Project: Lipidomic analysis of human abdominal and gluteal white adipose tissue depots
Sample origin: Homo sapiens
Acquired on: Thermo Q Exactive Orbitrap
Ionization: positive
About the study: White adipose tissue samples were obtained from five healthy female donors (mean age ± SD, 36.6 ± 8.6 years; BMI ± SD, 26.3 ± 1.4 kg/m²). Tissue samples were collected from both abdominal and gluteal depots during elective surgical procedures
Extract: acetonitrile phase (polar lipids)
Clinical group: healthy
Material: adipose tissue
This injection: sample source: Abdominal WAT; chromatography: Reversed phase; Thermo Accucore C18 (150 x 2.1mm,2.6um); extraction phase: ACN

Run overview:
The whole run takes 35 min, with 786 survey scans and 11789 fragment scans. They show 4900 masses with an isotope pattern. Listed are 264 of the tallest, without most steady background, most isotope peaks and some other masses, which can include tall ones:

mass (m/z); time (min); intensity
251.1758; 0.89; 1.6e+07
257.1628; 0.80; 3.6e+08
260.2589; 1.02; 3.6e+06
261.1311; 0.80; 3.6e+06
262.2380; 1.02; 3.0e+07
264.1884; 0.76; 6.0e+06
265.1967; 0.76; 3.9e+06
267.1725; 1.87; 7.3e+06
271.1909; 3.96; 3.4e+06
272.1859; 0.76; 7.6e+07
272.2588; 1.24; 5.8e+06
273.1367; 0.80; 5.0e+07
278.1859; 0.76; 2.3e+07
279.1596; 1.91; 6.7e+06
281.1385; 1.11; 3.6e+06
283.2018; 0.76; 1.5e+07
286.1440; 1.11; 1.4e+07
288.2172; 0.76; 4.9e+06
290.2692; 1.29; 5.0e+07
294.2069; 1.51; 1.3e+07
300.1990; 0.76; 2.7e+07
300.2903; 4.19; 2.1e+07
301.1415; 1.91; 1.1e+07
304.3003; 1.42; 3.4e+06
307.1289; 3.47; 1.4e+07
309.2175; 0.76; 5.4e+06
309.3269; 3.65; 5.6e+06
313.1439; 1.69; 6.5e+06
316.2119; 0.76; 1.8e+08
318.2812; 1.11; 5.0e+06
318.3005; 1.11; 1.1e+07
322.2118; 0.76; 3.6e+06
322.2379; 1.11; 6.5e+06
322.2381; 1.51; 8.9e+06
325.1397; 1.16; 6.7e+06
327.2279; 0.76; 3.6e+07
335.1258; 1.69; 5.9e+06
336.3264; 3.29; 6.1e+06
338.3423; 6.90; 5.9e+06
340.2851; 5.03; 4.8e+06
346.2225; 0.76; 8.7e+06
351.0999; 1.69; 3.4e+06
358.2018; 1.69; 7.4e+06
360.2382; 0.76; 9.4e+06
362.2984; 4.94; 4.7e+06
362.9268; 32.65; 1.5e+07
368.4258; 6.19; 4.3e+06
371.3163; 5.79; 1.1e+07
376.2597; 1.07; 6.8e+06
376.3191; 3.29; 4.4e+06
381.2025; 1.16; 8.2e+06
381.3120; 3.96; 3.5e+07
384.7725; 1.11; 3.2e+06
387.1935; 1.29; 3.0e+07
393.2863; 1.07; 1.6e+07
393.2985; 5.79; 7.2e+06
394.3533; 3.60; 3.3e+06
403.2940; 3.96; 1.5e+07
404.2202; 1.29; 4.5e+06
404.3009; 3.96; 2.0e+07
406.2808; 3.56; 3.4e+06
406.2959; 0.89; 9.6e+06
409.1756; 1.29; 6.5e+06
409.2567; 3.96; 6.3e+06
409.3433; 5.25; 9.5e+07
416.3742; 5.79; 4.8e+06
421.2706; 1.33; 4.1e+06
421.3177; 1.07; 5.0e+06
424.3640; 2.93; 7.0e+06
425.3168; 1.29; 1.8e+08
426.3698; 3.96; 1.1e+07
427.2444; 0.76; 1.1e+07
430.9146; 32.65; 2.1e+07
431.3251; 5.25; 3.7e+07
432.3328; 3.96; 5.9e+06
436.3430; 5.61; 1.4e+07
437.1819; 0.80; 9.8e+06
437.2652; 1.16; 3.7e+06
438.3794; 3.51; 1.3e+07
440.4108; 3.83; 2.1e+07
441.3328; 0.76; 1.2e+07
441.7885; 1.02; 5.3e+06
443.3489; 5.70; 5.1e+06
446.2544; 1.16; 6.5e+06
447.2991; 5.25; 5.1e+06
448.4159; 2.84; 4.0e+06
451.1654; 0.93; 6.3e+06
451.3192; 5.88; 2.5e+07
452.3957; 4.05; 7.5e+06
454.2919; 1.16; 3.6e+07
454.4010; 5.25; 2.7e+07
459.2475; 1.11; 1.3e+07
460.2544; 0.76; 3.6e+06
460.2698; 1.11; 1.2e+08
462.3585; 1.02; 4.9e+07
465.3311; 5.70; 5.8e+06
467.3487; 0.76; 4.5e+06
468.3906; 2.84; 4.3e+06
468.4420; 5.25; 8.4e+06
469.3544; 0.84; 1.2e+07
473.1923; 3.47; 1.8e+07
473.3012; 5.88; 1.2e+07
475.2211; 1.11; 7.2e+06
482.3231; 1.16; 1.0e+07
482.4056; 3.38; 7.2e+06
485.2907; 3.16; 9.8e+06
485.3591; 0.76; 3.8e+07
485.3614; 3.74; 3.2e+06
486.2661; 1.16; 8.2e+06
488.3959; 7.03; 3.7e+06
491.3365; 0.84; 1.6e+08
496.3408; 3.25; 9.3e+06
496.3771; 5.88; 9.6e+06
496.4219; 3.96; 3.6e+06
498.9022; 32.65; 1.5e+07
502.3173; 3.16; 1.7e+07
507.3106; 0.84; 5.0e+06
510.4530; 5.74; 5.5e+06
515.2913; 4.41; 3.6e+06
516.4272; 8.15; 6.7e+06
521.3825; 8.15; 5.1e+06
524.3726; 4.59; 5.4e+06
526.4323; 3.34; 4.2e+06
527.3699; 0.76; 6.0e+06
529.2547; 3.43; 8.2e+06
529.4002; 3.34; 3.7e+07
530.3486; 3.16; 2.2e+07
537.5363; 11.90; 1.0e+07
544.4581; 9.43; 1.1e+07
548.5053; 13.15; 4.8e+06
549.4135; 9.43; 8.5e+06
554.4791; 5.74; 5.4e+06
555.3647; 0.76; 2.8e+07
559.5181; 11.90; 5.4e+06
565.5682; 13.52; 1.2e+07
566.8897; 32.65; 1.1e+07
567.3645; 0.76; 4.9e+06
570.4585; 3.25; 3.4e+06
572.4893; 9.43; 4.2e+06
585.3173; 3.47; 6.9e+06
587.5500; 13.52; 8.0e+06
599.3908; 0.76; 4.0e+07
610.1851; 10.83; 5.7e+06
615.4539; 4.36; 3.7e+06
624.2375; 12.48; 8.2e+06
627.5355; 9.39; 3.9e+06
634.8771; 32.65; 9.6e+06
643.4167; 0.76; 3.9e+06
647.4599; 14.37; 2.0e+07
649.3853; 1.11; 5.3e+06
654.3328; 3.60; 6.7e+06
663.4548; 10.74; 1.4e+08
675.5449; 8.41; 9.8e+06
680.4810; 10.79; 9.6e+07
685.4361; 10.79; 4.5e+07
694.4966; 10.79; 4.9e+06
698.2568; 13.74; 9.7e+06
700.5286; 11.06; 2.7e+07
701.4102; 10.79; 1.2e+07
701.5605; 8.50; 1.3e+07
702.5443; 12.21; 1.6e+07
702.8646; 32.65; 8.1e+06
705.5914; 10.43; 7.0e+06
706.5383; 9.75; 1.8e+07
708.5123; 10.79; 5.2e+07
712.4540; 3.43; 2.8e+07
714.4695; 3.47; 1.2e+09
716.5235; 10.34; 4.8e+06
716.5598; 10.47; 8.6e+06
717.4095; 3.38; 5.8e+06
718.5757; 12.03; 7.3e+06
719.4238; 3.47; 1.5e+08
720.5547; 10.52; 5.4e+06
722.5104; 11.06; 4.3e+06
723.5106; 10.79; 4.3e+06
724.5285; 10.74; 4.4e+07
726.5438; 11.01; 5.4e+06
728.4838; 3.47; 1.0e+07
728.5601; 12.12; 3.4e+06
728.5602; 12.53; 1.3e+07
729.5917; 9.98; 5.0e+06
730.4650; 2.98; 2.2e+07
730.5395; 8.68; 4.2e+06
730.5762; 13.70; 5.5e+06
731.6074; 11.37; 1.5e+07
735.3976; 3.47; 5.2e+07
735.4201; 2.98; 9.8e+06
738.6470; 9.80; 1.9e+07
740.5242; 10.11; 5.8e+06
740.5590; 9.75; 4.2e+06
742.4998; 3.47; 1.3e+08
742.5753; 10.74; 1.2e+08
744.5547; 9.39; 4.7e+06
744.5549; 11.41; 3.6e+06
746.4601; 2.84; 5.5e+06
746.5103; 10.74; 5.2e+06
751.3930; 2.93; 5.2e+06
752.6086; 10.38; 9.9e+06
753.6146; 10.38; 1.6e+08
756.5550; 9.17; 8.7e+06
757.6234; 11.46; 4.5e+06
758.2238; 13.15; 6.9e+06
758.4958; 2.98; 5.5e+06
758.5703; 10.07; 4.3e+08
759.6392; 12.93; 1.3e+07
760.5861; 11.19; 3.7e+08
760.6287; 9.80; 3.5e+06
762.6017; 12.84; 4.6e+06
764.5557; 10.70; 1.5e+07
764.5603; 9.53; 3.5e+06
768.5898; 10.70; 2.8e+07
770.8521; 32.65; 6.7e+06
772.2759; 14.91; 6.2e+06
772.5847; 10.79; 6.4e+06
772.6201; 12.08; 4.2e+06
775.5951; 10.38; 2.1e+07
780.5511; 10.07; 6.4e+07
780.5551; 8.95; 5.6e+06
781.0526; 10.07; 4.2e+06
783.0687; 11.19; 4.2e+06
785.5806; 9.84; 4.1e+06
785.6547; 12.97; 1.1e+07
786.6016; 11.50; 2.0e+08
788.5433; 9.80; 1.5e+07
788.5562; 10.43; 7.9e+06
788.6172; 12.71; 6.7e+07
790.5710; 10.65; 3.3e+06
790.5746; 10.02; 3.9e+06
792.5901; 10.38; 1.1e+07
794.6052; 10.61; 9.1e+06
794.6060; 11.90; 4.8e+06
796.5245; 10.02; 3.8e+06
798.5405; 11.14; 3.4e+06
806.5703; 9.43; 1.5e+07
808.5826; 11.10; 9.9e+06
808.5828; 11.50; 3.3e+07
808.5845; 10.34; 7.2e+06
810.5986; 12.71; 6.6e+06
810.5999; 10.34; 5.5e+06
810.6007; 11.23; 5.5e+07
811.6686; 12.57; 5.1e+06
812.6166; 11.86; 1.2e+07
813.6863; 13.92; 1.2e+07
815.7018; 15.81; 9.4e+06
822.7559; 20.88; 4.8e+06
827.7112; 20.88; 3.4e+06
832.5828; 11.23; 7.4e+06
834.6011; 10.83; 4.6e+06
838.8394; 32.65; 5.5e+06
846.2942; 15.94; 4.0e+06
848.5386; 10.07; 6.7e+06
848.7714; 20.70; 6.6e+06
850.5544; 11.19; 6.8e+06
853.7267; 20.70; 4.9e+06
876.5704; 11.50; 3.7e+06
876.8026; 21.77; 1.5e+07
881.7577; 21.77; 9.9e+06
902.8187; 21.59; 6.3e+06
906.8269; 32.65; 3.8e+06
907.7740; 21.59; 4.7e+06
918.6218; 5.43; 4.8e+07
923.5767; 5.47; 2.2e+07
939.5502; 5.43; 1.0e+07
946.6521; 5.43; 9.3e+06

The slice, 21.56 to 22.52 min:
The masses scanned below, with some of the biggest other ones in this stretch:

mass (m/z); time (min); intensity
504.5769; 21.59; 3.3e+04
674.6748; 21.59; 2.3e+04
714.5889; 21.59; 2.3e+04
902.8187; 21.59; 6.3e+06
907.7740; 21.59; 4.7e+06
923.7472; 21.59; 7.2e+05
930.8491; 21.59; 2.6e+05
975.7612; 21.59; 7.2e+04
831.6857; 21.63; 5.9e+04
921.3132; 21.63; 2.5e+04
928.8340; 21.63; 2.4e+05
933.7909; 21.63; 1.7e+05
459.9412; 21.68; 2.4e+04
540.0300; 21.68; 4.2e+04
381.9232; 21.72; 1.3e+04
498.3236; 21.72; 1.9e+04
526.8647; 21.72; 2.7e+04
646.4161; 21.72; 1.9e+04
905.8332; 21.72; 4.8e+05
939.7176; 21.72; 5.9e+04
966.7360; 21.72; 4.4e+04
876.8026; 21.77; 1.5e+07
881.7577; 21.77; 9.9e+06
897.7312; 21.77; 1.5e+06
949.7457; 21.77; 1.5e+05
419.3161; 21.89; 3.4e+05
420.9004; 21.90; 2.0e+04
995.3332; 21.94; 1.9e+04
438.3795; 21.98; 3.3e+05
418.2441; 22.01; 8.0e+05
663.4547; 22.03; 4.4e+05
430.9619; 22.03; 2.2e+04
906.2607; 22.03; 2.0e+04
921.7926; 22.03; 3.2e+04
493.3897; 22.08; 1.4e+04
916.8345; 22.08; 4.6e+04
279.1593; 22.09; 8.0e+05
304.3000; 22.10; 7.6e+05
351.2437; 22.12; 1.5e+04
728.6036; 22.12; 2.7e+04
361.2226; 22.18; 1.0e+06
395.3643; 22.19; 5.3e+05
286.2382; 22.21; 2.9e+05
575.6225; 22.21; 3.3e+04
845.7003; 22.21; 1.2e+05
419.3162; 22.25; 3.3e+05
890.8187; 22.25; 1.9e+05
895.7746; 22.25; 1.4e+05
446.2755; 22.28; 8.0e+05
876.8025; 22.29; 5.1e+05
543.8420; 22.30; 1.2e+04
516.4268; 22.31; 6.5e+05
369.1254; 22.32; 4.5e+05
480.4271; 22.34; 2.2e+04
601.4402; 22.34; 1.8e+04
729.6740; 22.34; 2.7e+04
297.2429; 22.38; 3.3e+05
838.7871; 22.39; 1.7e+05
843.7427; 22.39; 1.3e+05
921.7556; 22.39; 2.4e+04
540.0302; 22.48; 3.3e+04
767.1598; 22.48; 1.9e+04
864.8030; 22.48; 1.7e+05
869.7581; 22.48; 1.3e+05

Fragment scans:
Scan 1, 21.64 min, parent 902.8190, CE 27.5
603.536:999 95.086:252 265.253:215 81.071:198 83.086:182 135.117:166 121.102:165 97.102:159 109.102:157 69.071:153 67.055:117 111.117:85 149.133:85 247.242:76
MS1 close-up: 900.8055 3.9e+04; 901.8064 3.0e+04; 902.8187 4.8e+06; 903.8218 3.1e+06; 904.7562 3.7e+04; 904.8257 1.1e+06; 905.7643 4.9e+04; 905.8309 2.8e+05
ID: Lipid: TG 54:3 (C57H104O6, [M+NH4]+). Only the total of carbons and double bonds is known.
Fragment ions: m/z 67.055 C5H7+; m/z 69.071 C5H9+; m/z 81.071 C6H9+; m/z 83.086 C6H11+; m/z 95.086 C7H11+; m/z 97.102 C7H13+; m/z 109.102 C8H13+; m/z 111.117 C8H15+; m/z 121.102 C9H13+; m/z 135.117 C10H15+; m/z 149.133 C11H17+; m/z 247.242 C18H31+; m/z 265.253 C18H33O+; m/z 603.536 C39H71O4+

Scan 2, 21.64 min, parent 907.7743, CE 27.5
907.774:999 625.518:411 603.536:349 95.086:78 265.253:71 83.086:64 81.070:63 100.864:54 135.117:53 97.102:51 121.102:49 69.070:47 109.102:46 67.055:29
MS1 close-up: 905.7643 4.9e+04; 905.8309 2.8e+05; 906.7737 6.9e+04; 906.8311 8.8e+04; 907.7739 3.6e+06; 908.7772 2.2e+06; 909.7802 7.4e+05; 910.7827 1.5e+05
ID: Comes out with scan 1, and together they fit one molecule, C57H104O6, as [M+NH4]+ there and [M+Na]+ here. Level 3: C57H104O6 | [M+Na]+ | TG 54:3 or isomer. Only the total of carbons and double bonds is known. Compound class: triacylglycerol.
Fragment ions: m/z 69.070 C5H9+; m/z 81.070 C6H9+; m/z 83.086 C6H11+; m/z 95.086 C7H11+; m/z 97.102 C7H13+; m/z 109.102 C8H13+; m/z 121.102 C9H13+; m/z 135.117 C10H15+; m/z 265.253 C18H33O+; m/z 625.518 C39H70NaO4+; m/z 907.774 C57H104NaO6+ precursor

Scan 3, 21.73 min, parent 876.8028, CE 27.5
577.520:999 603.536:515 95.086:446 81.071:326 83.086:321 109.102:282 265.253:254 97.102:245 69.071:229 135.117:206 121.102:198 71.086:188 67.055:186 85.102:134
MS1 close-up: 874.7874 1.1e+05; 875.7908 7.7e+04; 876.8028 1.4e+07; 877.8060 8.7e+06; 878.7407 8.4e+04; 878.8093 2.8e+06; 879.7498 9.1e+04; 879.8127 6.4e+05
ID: [M+NH4]+ of TG 52:2, C55H102O6 (rule-based lipid annotation).
Fragment ions: m/z 67.055 C5H7+; m/z 69.071 C5H9+; m/z 71.086 C5H11+; m/z 81.071 C6H9+; m/z 83.086 C6H11+; m/z 85.102 C6H13+; m/z 95.086 C7H11+; m/z 97.102 C7H13+; m/z 109.102 C8H13+; m/z 121.102 C9H13+; m/z 135.117 C10H15+; m/z 265.253 C18H33O+; m/z 577.520 C37H69O4+; m/z 603.536 C39H71O4+

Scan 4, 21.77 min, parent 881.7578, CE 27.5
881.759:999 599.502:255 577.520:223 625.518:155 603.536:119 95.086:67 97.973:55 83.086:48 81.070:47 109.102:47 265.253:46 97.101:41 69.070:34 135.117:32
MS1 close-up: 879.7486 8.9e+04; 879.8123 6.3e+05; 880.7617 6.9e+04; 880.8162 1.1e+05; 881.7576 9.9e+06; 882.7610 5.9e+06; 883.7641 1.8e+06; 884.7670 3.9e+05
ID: Appears at about the same time as scan 3, and the two masses fit one molecule, C55H102O6, as [M+NH4]+ there and [M+Na]+ here. The ion is then C55H102NaO6+.
Fragment ions: m/z 69.070 C5H9+; m/z 81.070 C6H9+; m/z 83.086 C6H11+; m/z 95.086 C7H11+; m/z 97.101 C7H13+; m/z 109.102 C8H13+; m/z 135.117 C10H15+; m/z 265.253 C18H33O+; m/z 599.502 C37H68NaO4+; m/z 625.518 C39H70NaO4+; m/z 881.759 C55H102NaO6+ precursor

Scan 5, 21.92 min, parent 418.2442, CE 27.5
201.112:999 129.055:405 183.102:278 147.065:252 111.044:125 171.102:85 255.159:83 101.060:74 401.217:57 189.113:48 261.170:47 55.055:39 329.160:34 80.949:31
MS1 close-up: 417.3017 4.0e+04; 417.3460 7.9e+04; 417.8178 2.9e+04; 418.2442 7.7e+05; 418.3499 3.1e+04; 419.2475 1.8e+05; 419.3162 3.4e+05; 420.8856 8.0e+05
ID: Ion formula C20H36NO8+; adduct and structure open. (p = 1.00).
Fragment ions: m/z 101.060 C5H9O2+; m/z 111.044 C6H7O2+; m/z 129.055 C6H9O3+; m/z 147.065 C6H11O4+; m/z 171.102 C9H15O3+; m/z 183.102 C10H15O3+; m/z 189.113 C9H17O4+; m/z 201.112 C10H17O4+; m/z 255.159 C14H23O4+; m/z 261.170 C13H25O5+

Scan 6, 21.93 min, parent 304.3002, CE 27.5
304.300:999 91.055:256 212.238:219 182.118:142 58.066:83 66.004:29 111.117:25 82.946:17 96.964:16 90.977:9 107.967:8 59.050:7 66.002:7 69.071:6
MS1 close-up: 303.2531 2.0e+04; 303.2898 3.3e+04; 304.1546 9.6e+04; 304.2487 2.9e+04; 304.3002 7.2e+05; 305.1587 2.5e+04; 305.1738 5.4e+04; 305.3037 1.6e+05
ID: [M]+ of C21H38N: Benzododecinium, CCCCCCCCCCCC[N+](C)(C)Cc1ccccc1, or an isomer much like it. (p = 0.99).
Fragment ions: m/z 58.066 C3H8N+; m/z 91.055 C7H7+; m/z 111.117 C8H15+; m/z 212.238 C14H30N+ loss of C7H8; m/z 304.300 C21H38N+ precursor

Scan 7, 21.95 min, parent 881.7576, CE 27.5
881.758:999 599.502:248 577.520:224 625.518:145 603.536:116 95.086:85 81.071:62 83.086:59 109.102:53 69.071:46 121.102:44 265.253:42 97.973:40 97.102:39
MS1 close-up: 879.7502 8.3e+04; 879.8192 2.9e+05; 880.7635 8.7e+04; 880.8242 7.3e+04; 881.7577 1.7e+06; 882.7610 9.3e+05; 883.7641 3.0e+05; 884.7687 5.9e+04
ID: This mass peaks at the same time as that of scan 3, and together they fit one molecule, C55H102O6, as [M+NH4]+ there and [M+Na]+ here. The ion is then C55H102NaO6+.
Fragment ions: m/z 69.071 C5H9+; m/z 81.071 C6H9+; m/z 83.086 C6H11+; m/z 95.086 C7H11+; m/z 97.102 C7H13+; m/z 109.102 C8H13+; m/z 121.102 C9H13+; m/z 265.253 C18H33O+; m/z 599.502 C37H68NaO4+; m/z 625.518 C39H70NaO4+; m/z 881.758 C55H102NaO6+ precursor

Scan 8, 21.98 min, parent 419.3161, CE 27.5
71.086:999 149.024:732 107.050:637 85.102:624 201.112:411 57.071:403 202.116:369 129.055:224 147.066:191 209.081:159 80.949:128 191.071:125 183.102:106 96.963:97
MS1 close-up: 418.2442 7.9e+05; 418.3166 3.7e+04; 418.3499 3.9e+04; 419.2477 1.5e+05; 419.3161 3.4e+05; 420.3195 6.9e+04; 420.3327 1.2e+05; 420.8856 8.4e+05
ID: Likely formula C26H42O4 ([M+H]+, ion C26H43O4+). (p = 0.96).
Candidates for C26H42O4 [M+H]+, with the chance of each: Diisononyl phthalate, CC(C)CCCCCCOC(=O)c1ccccc1C(=O)OCCCCCCC(C)C, p=0.21; Bis(3,5,5-trimethylhexyl) phthalate, CC(CCOC(=O)c1ccccc1C(=O)OCCC(C)CC(C)(C)C)CC(C)(C)C, p=0.07; Dinonyl phthalate, CCCCCCCCCOC(=O)c1ccccc1C(=O)OCCCCCCCCC, p=0.05; bis(4,6-dimethylheptyl) benzene-1,2-dicarboxylate, CC(C)CC(C)CCCOC(=O)c1ccccc1C(=O)OCCCC(C)CC(C)C, p=0.03; not listed, p=0.64
Fragment ions: m/z 57.071 C4H9+; m/z 71.086 C5H11+; m/z 85.102 C6H13+; m/z 107.050 C7H7O+; m/z 129.055 C6H9O3+; m/z 147.066 C6H11O4+; m/z 149.024 C8H5O3+; m/z 183.102 C10H15O3+; m/z 191.071 C11H11O3+; m/z 201.112 C10H17O4+; m/z 209.081 C11H13O4+

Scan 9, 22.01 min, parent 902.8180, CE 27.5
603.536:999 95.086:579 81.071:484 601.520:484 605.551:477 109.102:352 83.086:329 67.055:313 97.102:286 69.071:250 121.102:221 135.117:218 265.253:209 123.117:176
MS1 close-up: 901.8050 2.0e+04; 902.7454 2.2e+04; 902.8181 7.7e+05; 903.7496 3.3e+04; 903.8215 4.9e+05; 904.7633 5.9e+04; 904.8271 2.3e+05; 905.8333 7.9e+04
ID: [M+NH4]+ of TG 54:3, C57H104O6 (rule-based lipid annotation). Sum composition; the individual chains are not resolved.
Fragment ions: m/z 67.055 C5H7+; m/z 69.071 C5H9+; m/z 81.071 C6H9+; m/z 83.086 C6H11+; m/z 95.086 C7H11+; m/z 97.102 C7H13+; m/z 109.102 C8H13+; m/z 121.102 C9H13+; m/z 123.117 C9H15+; m/z 135.117 C10H15+; m/z 265.253 C18H33O+; m/z 601.520 C39H69O4+; m/z 603.536 C39H71O4+; m/z 605.551 C39H73O4+

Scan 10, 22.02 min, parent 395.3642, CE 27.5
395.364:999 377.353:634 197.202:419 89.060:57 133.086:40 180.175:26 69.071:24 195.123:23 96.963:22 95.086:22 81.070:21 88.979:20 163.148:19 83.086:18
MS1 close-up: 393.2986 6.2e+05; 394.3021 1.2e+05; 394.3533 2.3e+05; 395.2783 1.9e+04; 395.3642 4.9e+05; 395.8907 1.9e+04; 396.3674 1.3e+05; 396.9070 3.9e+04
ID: Best ion formula, uncertain: C24H47N2O2+. (p = 0.78).
Fragment ions: m/z 180.175 C12H22N+; m/z 197.202 C12H25N2+; m/z 377.353 C24H45N2O+ loss of H2O; m/z 395.364 C24H47N2O2+ precursor

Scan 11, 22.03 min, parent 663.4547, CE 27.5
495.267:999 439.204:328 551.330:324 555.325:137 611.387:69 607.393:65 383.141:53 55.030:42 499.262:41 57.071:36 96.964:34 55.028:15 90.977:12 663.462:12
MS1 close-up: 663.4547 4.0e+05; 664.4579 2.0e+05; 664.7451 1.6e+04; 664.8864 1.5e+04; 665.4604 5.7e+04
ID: Putatively Tris(2,4-di-tert-butylphenyl)phosphate (C42H63O4P, [M+H]+): CC(C)(C)c1ccc(OP(=O)(Oc2ccc(C(C)(C)C)cc2C(C)(C)C)Oc2ccc(C(C)(C)C)cc2C(C)(C)C)c(C(C)(C)C)c1. Belongs to Organic phosphoric acids and derivatives.
Fragment ions: m/z 383.141 C22H24O4P+; m/z 439.204 C26H32O4P+; m/z 495.267 C30H40O4P+; m/z 551.330 C34H48O4P+; m/z 607.393 C38H56O4P+ loss of C4H8; m/z 663.462 C42H64O4P+ precursor

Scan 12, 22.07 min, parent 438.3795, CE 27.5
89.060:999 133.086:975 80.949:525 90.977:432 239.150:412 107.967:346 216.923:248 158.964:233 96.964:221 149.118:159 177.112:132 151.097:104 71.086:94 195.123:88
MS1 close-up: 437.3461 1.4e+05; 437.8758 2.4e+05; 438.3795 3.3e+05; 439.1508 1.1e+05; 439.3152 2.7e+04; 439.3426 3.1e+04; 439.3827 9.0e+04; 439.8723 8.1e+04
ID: Likely formula C23H48O6 ([M+NH4]+, ion C23H52NO6+). (p = 0.90).
Fragment ions: m/z 71.086 C5H11+; m/z 149.118 C7H17O3+; m/z 151.097 C6H15O4+; m/z 195.123 C8H19O5+; m/z 239.150 C10H23O6+

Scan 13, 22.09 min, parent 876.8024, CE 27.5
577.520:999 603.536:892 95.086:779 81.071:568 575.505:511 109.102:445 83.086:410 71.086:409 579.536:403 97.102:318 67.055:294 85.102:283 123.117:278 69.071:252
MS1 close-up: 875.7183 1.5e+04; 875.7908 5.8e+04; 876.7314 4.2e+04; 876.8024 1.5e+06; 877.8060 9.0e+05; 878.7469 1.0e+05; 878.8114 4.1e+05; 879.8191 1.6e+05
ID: Lipid: TG 52:2 (C55H102O6, [M+NH4]+). Sum composition; the individual chains are not resolved.
Fragment ions: m/z 67.055 C5H7+; m/z 69.071 C5H9+; m/z 71.086 C5H11+; m/z 81.071 C6H9+; m/z 83.086 C6H11+; m/z 85.102 C6H13+; m/z 95.086 C7H11+; m/z 97.102 C7H13+; m/z 109.102 C8H13+; m/z 123.117 C9H15+; m/z 575.505 C37H67O4+; m/z 577.520 C37H69O4+; m/z 579.536 C37H71O4+; m/z 603.536 C39H71O4+

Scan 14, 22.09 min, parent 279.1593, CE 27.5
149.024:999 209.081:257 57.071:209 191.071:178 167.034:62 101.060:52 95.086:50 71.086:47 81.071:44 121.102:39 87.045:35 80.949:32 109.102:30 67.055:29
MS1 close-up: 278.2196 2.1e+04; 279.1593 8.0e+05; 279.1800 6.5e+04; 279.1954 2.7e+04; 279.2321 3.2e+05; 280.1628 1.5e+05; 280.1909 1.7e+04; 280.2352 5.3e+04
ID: Likely formula C16H22O4 ([M+H]+, ion C16H23O4+). (p = 0.97).
Candidates for C16H22O4 [M+H]+, with the chance of each: 2-O-pentan-2-yl 1-O-propyl benzene-1,2-dicarboxylate, CCCOC(=O)c1ccccc1C(=O)OC(C)CCC, p=0.06; Dibutyl phthalate, CCCCOC(=O)c1ccccc1C(=O)OCCCC, p=0.04; Diisobutyl phthalate, CC(C)COC(=O)c1ccccc1C(=O)OCC(C)C, p=0.03; not listed, p=0.87
Fragment ions: m/z 57.071 C4H9+; m/z 71.086 C5H11+; m/z 81.071 C6H9+; m/z 95.086 C7H11+; m/z 101.060 C5H9O2+; m/z 149.024 C8H5O3+; m/z 167.034 C8H7O4+; m/z 191.071 C11H11O3+ loss of C5H12O; m/z 209.081 C11H13O4+ loss of C5H10

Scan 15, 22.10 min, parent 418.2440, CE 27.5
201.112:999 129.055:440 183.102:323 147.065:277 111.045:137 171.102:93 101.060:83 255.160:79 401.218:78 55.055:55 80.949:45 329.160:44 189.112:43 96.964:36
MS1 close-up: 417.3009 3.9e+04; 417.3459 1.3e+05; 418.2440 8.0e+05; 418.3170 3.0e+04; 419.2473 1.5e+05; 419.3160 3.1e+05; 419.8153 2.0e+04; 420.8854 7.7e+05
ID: Ion formula C20H36NO8+; adduct and structure open. (p = 1.00).
Fragment ions: m/z 55.055 C4H7+; m/z 101.060 C5H9O2+; m/z 111.045 C6H7O2+; m/z 129.055 C6H9O3+; m/z 147.065 C6H11O4+; m/z 171.102 C9H15O3+; m/z 183.102 C10H15O3+; m/z 189.112 C9H17O4+; m/z 201.112 C10H17O4+; m/z 255.160 C14H23O4+; m/z 329.160 C16H25O7+ loss of C4H11NO; m/z 401.218 C20H33O8+ loss of NH3

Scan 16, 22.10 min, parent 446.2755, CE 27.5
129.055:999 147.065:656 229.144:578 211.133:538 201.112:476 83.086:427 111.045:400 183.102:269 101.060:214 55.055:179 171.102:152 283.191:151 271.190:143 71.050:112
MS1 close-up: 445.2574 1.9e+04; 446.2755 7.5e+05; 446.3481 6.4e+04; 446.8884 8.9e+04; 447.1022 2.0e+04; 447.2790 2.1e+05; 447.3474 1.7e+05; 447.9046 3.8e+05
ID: Likely formula C22H36O8 ([M+NH4]+, ion C22H40NO8+). (p = 0.92).
Candidates for C22H36O8 [M+NH4]+, with the chance of each: O=C1CCCCC(=O)OCCCCOC(=O)CCCCC(=O)OCCCCCCO1 (in silico), p=0.09; CC1(C)COC(=O)CCCCC(=O)OCC(C)(C)COC(=O)CCCCC(=O)OC1, p=0.04; O=C1CCCCCCC(=O)OCCCCOC(=O)CCCCC(=O)OCCCCO1 (in silico), p=0.03; not listed, p=0.84
Fragment ions: m/z 55.055 C4H7+; m/z 71.050 C4H7O+; m/z 83.086 C6H11+; m/z 101.060 C5H9O2+; m/z 111.045 C6H7O2+; m/z 129.055 C6H9O3+; m/z 147.065 C6H11O4+; m/z 171.102 C9H15O3+; m/z 183.102 C10H15O3+; m/z 201.112 C10H17O4+; m/z 211.133 C12H19O3+; m/z 229.144 C12H21O4+; m/z 283.191 C16H27O4+

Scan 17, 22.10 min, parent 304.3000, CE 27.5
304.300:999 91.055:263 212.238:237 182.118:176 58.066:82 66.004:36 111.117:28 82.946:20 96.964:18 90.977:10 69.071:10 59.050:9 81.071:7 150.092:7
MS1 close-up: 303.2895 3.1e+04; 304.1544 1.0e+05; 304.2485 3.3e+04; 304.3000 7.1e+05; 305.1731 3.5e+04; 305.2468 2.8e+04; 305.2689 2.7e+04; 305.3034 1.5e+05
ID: [M]+ of C21H38N: Benzododecinium, CCCCCCCCCCCC[N+](C)(C)Cc1ccccc1, or an isomer much like it. (p = 0.99). Likely class: Benzene and substituted derivatives.
Fragment ions: m/z 58.066 C3H8N+; m/z 91.055 C7H7+; m/z 111.117 C8H15+; m/z 212.238 C14H30N+ loss of C7H8; m/z 304.300 C21H38N+ precursor

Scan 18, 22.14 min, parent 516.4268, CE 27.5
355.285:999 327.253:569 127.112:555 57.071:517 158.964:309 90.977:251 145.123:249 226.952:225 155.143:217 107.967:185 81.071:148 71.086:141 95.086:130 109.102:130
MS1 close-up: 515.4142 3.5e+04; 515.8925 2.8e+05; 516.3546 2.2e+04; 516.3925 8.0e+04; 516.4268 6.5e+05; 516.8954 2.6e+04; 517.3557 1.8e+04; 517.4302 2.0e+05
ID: Likely formula C29H54O6 ([M+NH4]+, ion C29H58NO6+). (p = 0.97). Likely class: Glycerolipids.
Fragment ions: m/z 57.071 C4H9+; m/z 71.086 C5H11+; m/z 81.071 C6H9+; m/z 95.086 C7H11+; m/z 109.102 C8H13+; m/z 127.112 C8H15O+; m/z 145.123 C8H17O2+; m/z 155.143 C10H19O+; m/z 327.253 C19H35O4+; m/z 355.285 C21H39O4+

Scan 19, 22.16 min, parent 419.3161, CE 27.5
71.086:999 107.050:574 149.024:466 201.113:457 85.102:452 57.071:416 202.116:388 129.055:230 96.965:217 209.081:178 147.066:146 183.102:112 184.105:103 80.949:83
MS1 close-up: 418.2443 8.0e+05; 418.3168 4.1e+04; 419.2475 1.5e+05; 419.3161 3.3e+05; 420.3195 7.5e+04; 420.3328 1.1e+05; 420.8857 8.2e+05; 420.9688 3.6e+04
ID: Likely formula C26H42O4 ([M+H]+, ion C26H43O4+). (p = 0.95).
Candidates for C26H42O4 [M+H]+, with the chance of each: Diisononyl phthalate, CC(C)CCCCCCOC(=O)c1ccccc1C(=O)OCCCCCCC(C)C, p=0.21; Bis(3,5,5-trimethylhexyl) phthalate, CC(CCOC(=O)c1ccccc1C(=O)OCCC(C)CC(C)(C)C)CC(C)(C)C, p=0.07; Dinonyl phthalate, CCCCCCCCCOC(=O)c1ccccc1C(=O)OCCCCCCCCC, p=0.05; bis(4,6-dimethylheptyl) benzene-1,2-dicarboxylate, CC(C)CC(C)CCCOC(=O)c1ccccc1C(=O)OCCCC(C)CC(C)C, p=0.03; not listed, p=0.64
Fragment ions: m/z 57.071 C4H9+; m/z 71.086 C5H11+; m/z 85.102 C6H13+; m/z 107.050 C7H7O+; m/z 129.055 C6H9O3+; m/z 147.066 C6H11O4+; m/z 149.024 C8H5O3+; m/z 183.102 C10H15O3+; m/z 201.113 C10H17O4+; m/z 209.081 C11H13O4+

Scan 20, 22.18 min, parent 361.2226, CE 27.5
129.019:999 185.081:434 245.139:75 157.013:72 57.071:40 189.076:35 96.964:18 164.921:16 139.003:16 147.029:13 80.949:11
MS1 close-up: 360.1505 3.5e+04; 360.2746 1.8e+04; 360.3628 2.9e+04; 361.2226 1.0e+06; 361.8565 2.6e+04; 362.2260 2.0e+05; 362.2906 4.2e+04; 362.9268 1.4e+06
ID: Tributyl citrate, C18H32O7, [M+H]+, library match (level 2). SMILES C(=O)(OCCCC)C(O)(CC(=O)OCCCC)CC(=O)OCCCC. Class: Organic acids and derivatives / Carboxylic acids and derivatives.
Fragment ions: m/z 57.071 C4H9+; m/z 129.019 C5H5O4+; m/z 157.013 C6H5O5+; m/z 185.081 C9H13O4+

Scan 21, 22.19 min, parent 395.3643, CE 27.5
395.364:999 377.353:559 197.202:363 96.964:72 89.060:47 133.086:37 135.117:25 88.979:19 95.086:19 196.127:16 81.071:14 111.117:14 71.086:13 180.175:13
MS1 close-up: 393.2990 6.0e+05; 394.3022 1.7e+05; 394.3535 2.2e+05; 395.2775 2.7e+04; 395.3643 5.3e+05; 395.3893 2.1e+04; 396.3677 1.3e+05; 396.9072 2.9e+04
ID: Best ion formula, uncertain: C24H47N2O2+. (p = 0.78).
Fragment ions: m/z 135.117 C10H15+; m/z 197.202 C12H25N2+; m/z 377.353 C24H45N2O+ loss of H2O; m/z 395.364 C24H47N2O2+ precursor

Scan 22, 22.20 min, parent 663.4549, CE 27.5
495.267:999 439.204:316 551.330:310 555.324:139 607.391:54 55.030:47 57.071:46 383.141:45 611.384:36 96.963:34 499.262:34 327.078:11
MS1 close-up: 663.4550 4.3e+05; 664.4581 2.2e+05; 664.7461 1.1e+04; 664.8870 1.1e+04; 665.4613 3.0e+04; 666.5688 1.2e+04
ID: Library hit: Tris(2,4-di-tert-butylphenyl)phosphate; C42H63O4P; [M+H]+; CC(C)(C)c1ccc(OP(=O)(Oc2ccc(C(C)(C)C)cc2C(C)(C)C)Oc2ccc(C(C)(C)C)cc2C(C)(C)C)c(C(C)(C)C)c1. A positional isomer or stereoisomer could give the same spectrum. Class: Organic acids and derivatives > Organic phosphoric acids and derivatives.
Fragment ions: m/z 439.204 C26H32O4P+; m/z 495.267 C30H40O4P+; m/z 551.330 C34H48O4P+

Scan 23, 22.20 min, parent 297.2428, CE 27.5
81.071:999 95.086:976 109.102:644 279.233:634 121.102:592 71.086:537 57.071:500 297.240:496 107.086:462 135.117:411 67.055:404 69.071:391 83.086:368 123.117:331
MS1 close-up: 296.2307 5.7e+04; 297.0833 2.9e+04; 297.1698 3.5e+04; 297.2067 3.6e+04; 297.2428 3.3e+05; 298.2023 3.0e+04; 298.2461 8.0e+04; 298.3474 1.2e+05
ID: Ion formula C18H33O3+; adduct and structure open. (p = 1.00).
Fragment ions: m/z 57.071 C4H9+; m/z 67.055 C5H7+; m/z 69.071 C5H9+; m/z 71.086 C5H11+; m/z 81.071 C6H9+; m/z 83.086 C6H11+; m/z 95.086 C7H11+; m/z 107.086 C8H11+; m/z 109.102 C8H13+; m/z 121.102 C9H13+; m/z 123.117 C9H15+; m/z 135.117 C10H15+; m/z 279.233 C18H31O2+ loss of H2O; m/z 297.240 C18H33O3+ precursor

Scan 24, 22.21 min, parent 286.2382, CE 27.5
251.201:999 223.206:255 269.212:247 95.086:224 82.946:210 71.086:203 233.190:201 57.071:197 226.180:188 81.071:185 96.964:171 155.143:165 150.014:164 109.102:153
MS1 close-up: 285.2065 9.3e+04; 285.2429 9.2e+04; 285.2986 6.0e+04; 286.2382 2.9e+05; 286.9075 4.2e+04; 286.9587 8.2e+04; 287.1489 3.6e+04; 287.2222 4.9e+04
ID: Likely formula C16H28O3 ([M+NH4]+, ion C16H32NO3+). (p = 0.82).
Fragment ions: m/z 57.071 C4H9+; m/z 71.086 C5H11+; m/z 81.071 C6H9+; m/z 95.086 C7H11+; m/z 109.102 C8H13+; m/z 155.143 C10H19O+; m/z 223.206 C15H27O+ loss of CH5NO2; m/z 226.180 C13H24NO2+ loss of C3H8O; m/z 233.190 C16H25O+ loss of 2 H2O + NH3; m/z 251.201 C16H27O2+ loss of H2O + NH3; m/z 269.212 C16H29O3+ loss of NH3

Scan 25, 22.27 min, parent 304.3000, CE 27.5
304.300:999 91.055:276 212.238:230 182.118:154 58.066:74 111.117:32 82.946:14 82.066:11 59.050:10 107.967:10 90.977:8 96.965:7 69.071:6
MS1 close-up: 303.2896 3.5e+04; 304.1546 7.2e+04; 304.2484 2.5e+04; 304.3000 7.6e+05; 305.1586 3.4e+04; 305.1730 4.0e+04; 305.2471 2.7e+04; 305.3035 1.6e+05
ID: [M]+ of C21H38N: Benzododecinium, CCCCCCCCCCCC[N+](C)(C)Cc1ccccc1, or an isomer much like it. (p = 0.99). Likely class: Benzene and substituted derivatives.
Fragment ions: m/z 58.066 C3H8N+; m/z 91.055 C7H7+; m/z 111.117 C8H15+; m/z 212.238 C14H30N+ loss of C7H8; m/z 304.300 C21H38N+ precursor

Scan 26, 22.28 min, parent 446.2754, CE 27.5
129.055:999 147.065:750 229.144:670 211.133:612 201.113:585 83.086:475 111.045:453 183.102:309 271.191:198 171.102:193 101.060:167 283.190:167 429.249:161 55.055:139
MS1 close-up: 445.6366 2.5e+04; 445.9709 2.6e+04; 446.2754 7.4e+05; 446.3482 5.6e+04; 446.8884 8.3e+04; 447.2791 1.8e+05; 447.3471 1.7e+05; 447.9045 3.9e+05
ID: Likely formula C22H36O8 ([M+NH4]+, ion C22H40NO8+). (p = 0.92).
Candidates for C22H36O8 [M+NH4]+, with the chance of each: O=C1CCCCC(=O)OCCCCOC(=O)CCCCC(=O)OCCCCCCO1 (in silico), p=0.09; CC1(C)COC(=O)CCCCC(=O)OCC(C)(C)COC(=O)CCCCC(=O)OC1, p=0.04; O=C1CCCCCCC(=O)OCCCCOC(=O)CCCCC(=O)OCCCCO1 (in silico), p=0.03; not listed, p=0.84
Fragment ions: m/z 55.055 C4H7+; m/z 83.086 C6H11+; m/z 101.060 C5H9O2+; m/z 111.045 C6H7O2+; m/z 129.055 C6H9O3+; m/z 147.065 C6H11O4+; m/z 171.102 C9H15O3+; m/z 183.102 C10H15O3+; m/z 201.113 C10H17O4+; m/z 211.133 C12H19O3+; m/z 229.144 C12H21O4+; m/z 271.191 C15H27O4+

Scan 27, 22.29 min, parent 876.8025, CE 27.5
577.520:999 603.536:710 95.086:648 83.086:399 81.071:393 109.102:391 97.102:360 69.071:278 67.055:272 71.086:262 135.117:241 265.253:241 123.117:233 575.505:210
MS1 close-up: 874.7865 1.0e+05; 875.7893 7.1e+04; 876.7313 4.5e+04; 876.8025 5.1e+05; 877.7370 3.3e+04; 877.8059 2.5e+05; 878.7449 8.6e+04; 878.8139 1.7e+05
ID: [M+NH4]+ of TG 52:2, C55H102O6 (rule-based lipid annotation). Only the total of carbons and double bonds is known.
Fragment ions: m/z 67.055 C5H7+; m/z 69.071 C5H9+; m/z 71.086 C5H11+; m/z 81.071 C6H9+; m/z 83.086 C6H11+; m/z 95.086 C7H11+; m/z 97.102 C7H13+; m/z 109.102 C8H13+; m/z 123.117 C9H15+; m/z 135.117 C10H15+; m/z 265.253 C18H33O+; m/z 575.505 C37H67O4+; m/z 577.520 C37H69O4+; m/z 603.536 C39H71O4+

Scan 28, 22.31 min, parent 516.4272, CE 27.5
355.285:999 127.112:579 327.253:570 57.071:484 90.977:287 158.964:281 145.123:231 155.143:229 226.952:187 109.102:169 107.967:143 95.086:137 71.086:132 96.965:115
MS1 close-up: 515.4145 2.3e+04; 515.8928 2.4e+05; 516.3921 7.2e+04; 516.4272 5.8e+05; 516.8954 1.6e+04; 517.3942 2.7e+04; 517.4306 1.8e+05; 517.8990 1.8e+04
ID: Likely formula C29H54O6 ([M+NH4]+, ion C29H58NO6+). (p = 0.98). Likely class: Glycerolipids.
Fragment ions: m/z 57.071 C4H9+; m/z 71.086 C5H11+; m/z 95.086 C7H11+; m/z 109.102 C8H13+; m/z 127.112 C8H15O+; m/z 145.123 C8H17O2+; m/z 155.143 C10H19O+; m/z 327.253 C19H35O4+; m/z 355.285 C21H39O4+

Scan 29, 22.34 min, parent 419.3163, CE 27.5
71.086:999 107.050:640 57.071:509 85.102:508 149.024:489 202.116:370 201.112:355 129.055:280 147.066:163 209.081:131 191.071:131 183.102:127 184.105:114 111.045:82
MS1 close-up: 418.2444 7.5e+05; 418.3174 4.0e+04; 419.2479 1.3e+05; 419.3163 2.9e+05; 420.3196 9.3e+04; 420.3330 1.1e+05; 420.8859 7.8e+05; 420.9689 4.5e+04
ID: Likely formula C26H42O4 ([M+H]+, ion C26H43O4+). (p = 0.96).
Candidates for C26H42O4 [M+H]+, with the chance of each: Diisononyl phthalate, CC(C)CCCCCCOC(=O)c1ccccc1C(=O)OCCCCCCC(C)C, p=0.21; Bis(3,5,5-trimethylhexyl) phthalate, CC(CCOC(=O)c1ccccc1C(=O)OCCC(C)CC(C)(C)C)CC(C)(C)C, p=0.07; Dinonyl phthalate, CCCCCCCCCOC(=O)c1ccccc1C(=O)OCCCCCCCCC, p=0.05; bis(4,6-dimethylheptyl) benzene-1,2-dicarboxylate, CC(C)CC(C)CCCOC(=O)c1ccccc1C(=O)OCCCC(C)CC(C)C, p=0.03; not listed, p=0.64
Fragment ions: m/z 57.071 C4H9+; m/z 71.086 C5H11+; m/z 85.102 C6H13+; m/z 107.050 C7H7O+; m/z 111.045 C6H7O2+; m/z 129.055 C6H9O3+; m/z 147.066 C6H11O4+; m/z 149.024 C8H5O3+; m/z 183.102 C10H15O3+; m/z 191.071 C11H11O3+; m/z 201.112 C10H17O4+; m/z 209.081 C11H13O4+

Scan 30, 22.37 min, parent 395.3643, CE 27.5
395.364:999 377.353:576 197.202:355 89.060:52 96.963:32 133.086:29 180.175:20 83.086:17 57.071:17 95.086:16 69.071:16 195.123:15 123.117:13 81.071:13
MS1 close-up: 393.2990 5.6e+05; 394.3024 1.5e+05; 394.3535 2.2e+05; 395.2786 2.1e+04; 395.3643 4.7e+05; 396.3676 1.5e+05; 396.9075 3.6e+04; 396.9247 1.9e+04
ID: Best ion formula, uncertain: C24H47N2O2+. (p = 0.78).
Fragment ions: m/z 197.202 C12H25N2+; m/z 377.353 C24H45N2O+ loss of H2O; m/z 395.364 C24H47N2O2+ precursor

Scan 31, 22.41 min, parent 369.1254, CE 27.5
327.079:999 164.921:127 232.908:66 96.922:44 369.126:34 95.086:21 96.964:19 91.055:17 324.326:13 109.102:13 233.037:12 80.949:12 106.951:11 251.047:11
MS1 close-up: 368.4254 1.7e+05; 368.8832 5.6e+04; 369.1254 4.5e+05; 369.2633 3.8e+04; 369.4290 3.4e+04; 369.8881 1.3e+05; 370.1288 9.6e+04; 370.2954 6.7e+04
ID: Likely formula C21H21O4P ([M+H]+, ion C21H22O4P+). (p = 0.97). Likely class: Organic phosphoric acids and derivatives.
Candidates for C21H21O4P [M+H]+, with the chance of each: 2-Isopropylphenyl diphenyl phosphate, CC(C)c1ccccc1OP(=O)(Oc1ccccc1)Oc1ccccc1, p=0.24; diphenyl (4-propan-2-ylphenyl) phosphate, CC(C)c1ccc(OP(=O)(Oc2ccccc2)Oc2ccccc2)cc1, p=0.07; not listed, p=0.69
Fragment ions: m/z 327.079 C18H16O4P+ loss of C3H6; m/z 369.126 C21H22O4P+ precursor

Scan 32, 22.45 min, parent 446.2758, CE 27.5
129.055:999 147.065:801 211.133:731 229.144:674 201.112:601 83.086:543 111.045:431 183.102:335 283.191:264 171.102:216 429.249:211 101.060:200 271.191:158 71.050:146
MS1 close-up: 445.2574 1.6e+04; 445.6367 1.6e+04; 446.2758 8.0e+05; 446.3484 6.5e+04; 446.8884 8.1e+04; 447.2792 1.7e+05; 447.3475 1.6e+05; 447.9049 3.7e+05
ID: Likely formula C22H36O8 ([M+NH4]+, ion C22H40NO8+). (p = 0.92).
Candidates for C22H36O8 [M+NH4]+, with the chance of each: O=C1CCCCC(=O)OCCCCOC(=O)CCCCC(=O)OCCCCCCO1 (in silico), p=0.09; CC1(C)COC(=O)CCCCC(=O)OCC(C)(C)COC(=O)CCCCC(=O)OC1, p=0.04; O=C1CCCCCCC(=O)OCCCCOC(=O)CCCCC(=O)OCCCCO1 (in silico), p=0.03; not listed, p=0.84
Fragment ions: m/z 71.050 C4H7O+; m/z 83.086 C6H11+; m/z 101.060 C5H9O2+; m/z 111.045 C6H7O2+; m/z 129.055 C6H9O3+; m/z 147.065 C6H11O4+; m/z 171.102 C9H15O3+; m/z 183.102 C10H15O3+; m/z 201.112 C10H17O4+; m/z 211.133 C12H19O3+; m/z 229.144 C12H21O4+; m/z 271.191 C15H27O4+; m/z 283.191 C16H27O4+; m/z 429.249 C22H37O8+ loss of NH3

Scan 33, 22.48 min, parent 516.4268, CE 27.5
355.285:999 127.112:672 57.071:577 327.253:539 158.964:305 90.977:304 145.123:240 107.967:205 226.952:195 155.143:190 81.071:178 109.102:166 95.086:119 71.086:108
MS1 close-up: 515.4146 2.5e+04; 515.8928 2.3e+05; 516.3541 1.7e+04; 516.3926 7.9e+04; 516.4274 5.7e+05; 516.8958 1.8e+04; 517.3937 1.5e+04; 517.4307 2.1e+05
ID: Likely formula C29H54O6 ([M+NH4]+, ion C29H58NO6+). (p = 0.97). Likely class: Glycerolipids.
Fragment ions: m/z 57.071 C4H9+; m/z 71.086 C5H11+; m/z 81.071 C6H9+; m/z 95.086 C7H11+; m/z 109.102 C8H13+; m/z 127.112 C8H15O+; m/z 145.123 C8H17O2+; m/z 155.143 C10H19O+; m/z 355.285 C21H39O4+

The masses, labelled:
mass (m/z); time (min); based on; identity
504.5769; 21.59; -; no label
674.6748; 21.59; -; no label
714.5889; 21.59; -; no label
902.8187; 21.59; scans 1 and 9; TG 54:3, C57H104O6 [M+NH4]+
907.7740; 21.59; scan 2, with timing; probably [M+Na]+ of the molecule that gives 902.8187 (TG 54:3)
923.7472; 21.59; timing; probably [M+K]+ of the molecule that gives 902.8187 (TG 54:3)
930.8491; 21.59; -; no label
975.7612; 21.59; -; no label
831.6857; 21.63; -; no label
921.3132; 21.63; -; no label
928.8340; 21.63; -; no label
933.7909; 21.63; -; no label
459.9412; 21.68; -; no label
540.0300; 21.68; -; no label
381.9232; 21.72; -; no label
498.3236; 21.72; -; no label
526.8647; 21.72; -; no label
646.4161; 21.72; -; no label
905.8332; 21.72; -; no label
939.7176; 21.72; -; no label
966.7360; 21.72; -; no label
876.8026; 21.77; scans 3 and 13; TG 52:2, C55H102O6 [M+NH4]+
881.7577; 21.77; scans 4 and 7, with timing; probably [M+Na]+ of the molecule that gives 876.8026 (TG 52:2)
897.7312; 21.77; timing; probably [M+K]+ of the molecule that gives 876.8026 (TG 52:2)
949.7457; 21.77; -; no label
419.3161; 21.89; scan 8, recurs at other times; probably C26H42O4 [M+H]+ (perhaps background, or a peak's tail)
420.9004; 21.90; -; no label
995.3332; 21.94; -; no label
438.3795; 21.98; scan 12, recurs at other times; probably C23H48O6 [M+NH4]+ (perhaps background, or a peak's tail)
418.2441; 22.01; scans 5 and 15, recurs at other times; C20H36NO8+ (perhaps background, or a peak's tail)
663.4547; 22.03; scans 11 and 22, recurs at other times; putatively Tris(2,4-di-tert-butylphenyl)phosphate, C42H63O4P [M+H]+, usually a lab contaminant (perhaps background, or a peak's tail)
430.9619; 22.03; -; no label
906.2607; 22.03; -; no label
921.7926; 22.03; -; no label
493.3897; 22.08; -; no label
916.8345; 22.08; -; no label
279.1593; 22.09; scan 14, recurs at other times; probably C16H22O4 [M+H]+ (perhaps background, or a peak's tail)
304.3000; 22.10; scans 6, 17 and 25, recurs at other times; Benzododecinium or an isomer, C21H38N [M]+, usually a lab contaminant (perhaps background, or a peak's tail)
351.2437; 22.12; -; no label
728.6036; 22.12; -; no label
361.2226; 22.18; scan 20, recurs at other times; putatively Tributyl citrate, C18H32O7 [M+H]+, usually a lab contaminant (perhaps background, or a peak's tail)
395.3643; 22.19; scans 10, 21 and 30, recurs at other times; tentatively C24H47N2O2+ (perhaps background, or a peak's tail)
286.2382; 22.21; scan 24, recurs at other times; probably C16H28O3 [M+NH4]+ (perhaps background, or a peak's tail)
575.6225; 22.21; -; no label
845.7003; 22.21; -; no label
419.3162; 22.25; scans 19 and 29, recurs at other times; probably C26H42O4 [M+H]+ (perhaps background, or a peak's tail)
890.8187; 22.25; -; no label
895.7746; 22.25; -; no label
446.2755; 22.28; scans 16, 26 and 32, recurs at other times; probably C22H36O8 [M+NH4]+ (perhaps background, or a peak's tail)
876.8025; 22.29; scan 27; TG 52:2, C55H102O6 [M+NH4]+
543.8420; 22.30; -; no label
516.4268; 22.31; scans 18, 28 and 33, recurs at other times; probably C29H54O6 [M+NH4]+ (perhaps background, or a peak's tail)
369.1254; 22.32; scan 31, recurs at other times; probably C21H21O4P [M+H]+ (perhaps background, or a peak's tail)
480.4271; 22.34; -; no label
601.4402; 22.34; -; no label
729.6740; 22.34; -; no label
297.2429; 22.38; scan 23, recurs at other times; C18H33O3+ (perhaps background, or a peak's tail)
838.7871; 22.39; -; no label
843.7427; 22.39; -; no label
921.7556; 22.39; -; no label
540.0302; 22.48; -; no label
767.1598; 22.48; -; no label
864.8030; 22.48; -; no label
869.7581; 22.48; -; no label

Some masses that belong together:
- At 21.59 min, 3 masses probably come from one molecule, TG 54:3 (C57H104O6): 902.8187 [M+NH4]+, 907.7740 [M+Na]+ and 923.7472 [M+K]+.
- At 21.77 min, 3 masses probably come from one molecule, TG 52:2 (C55H102O6): 876.8026 [M+NH4]+, 881.7577 [M+Na]+ and 897.7312 [M+K]+.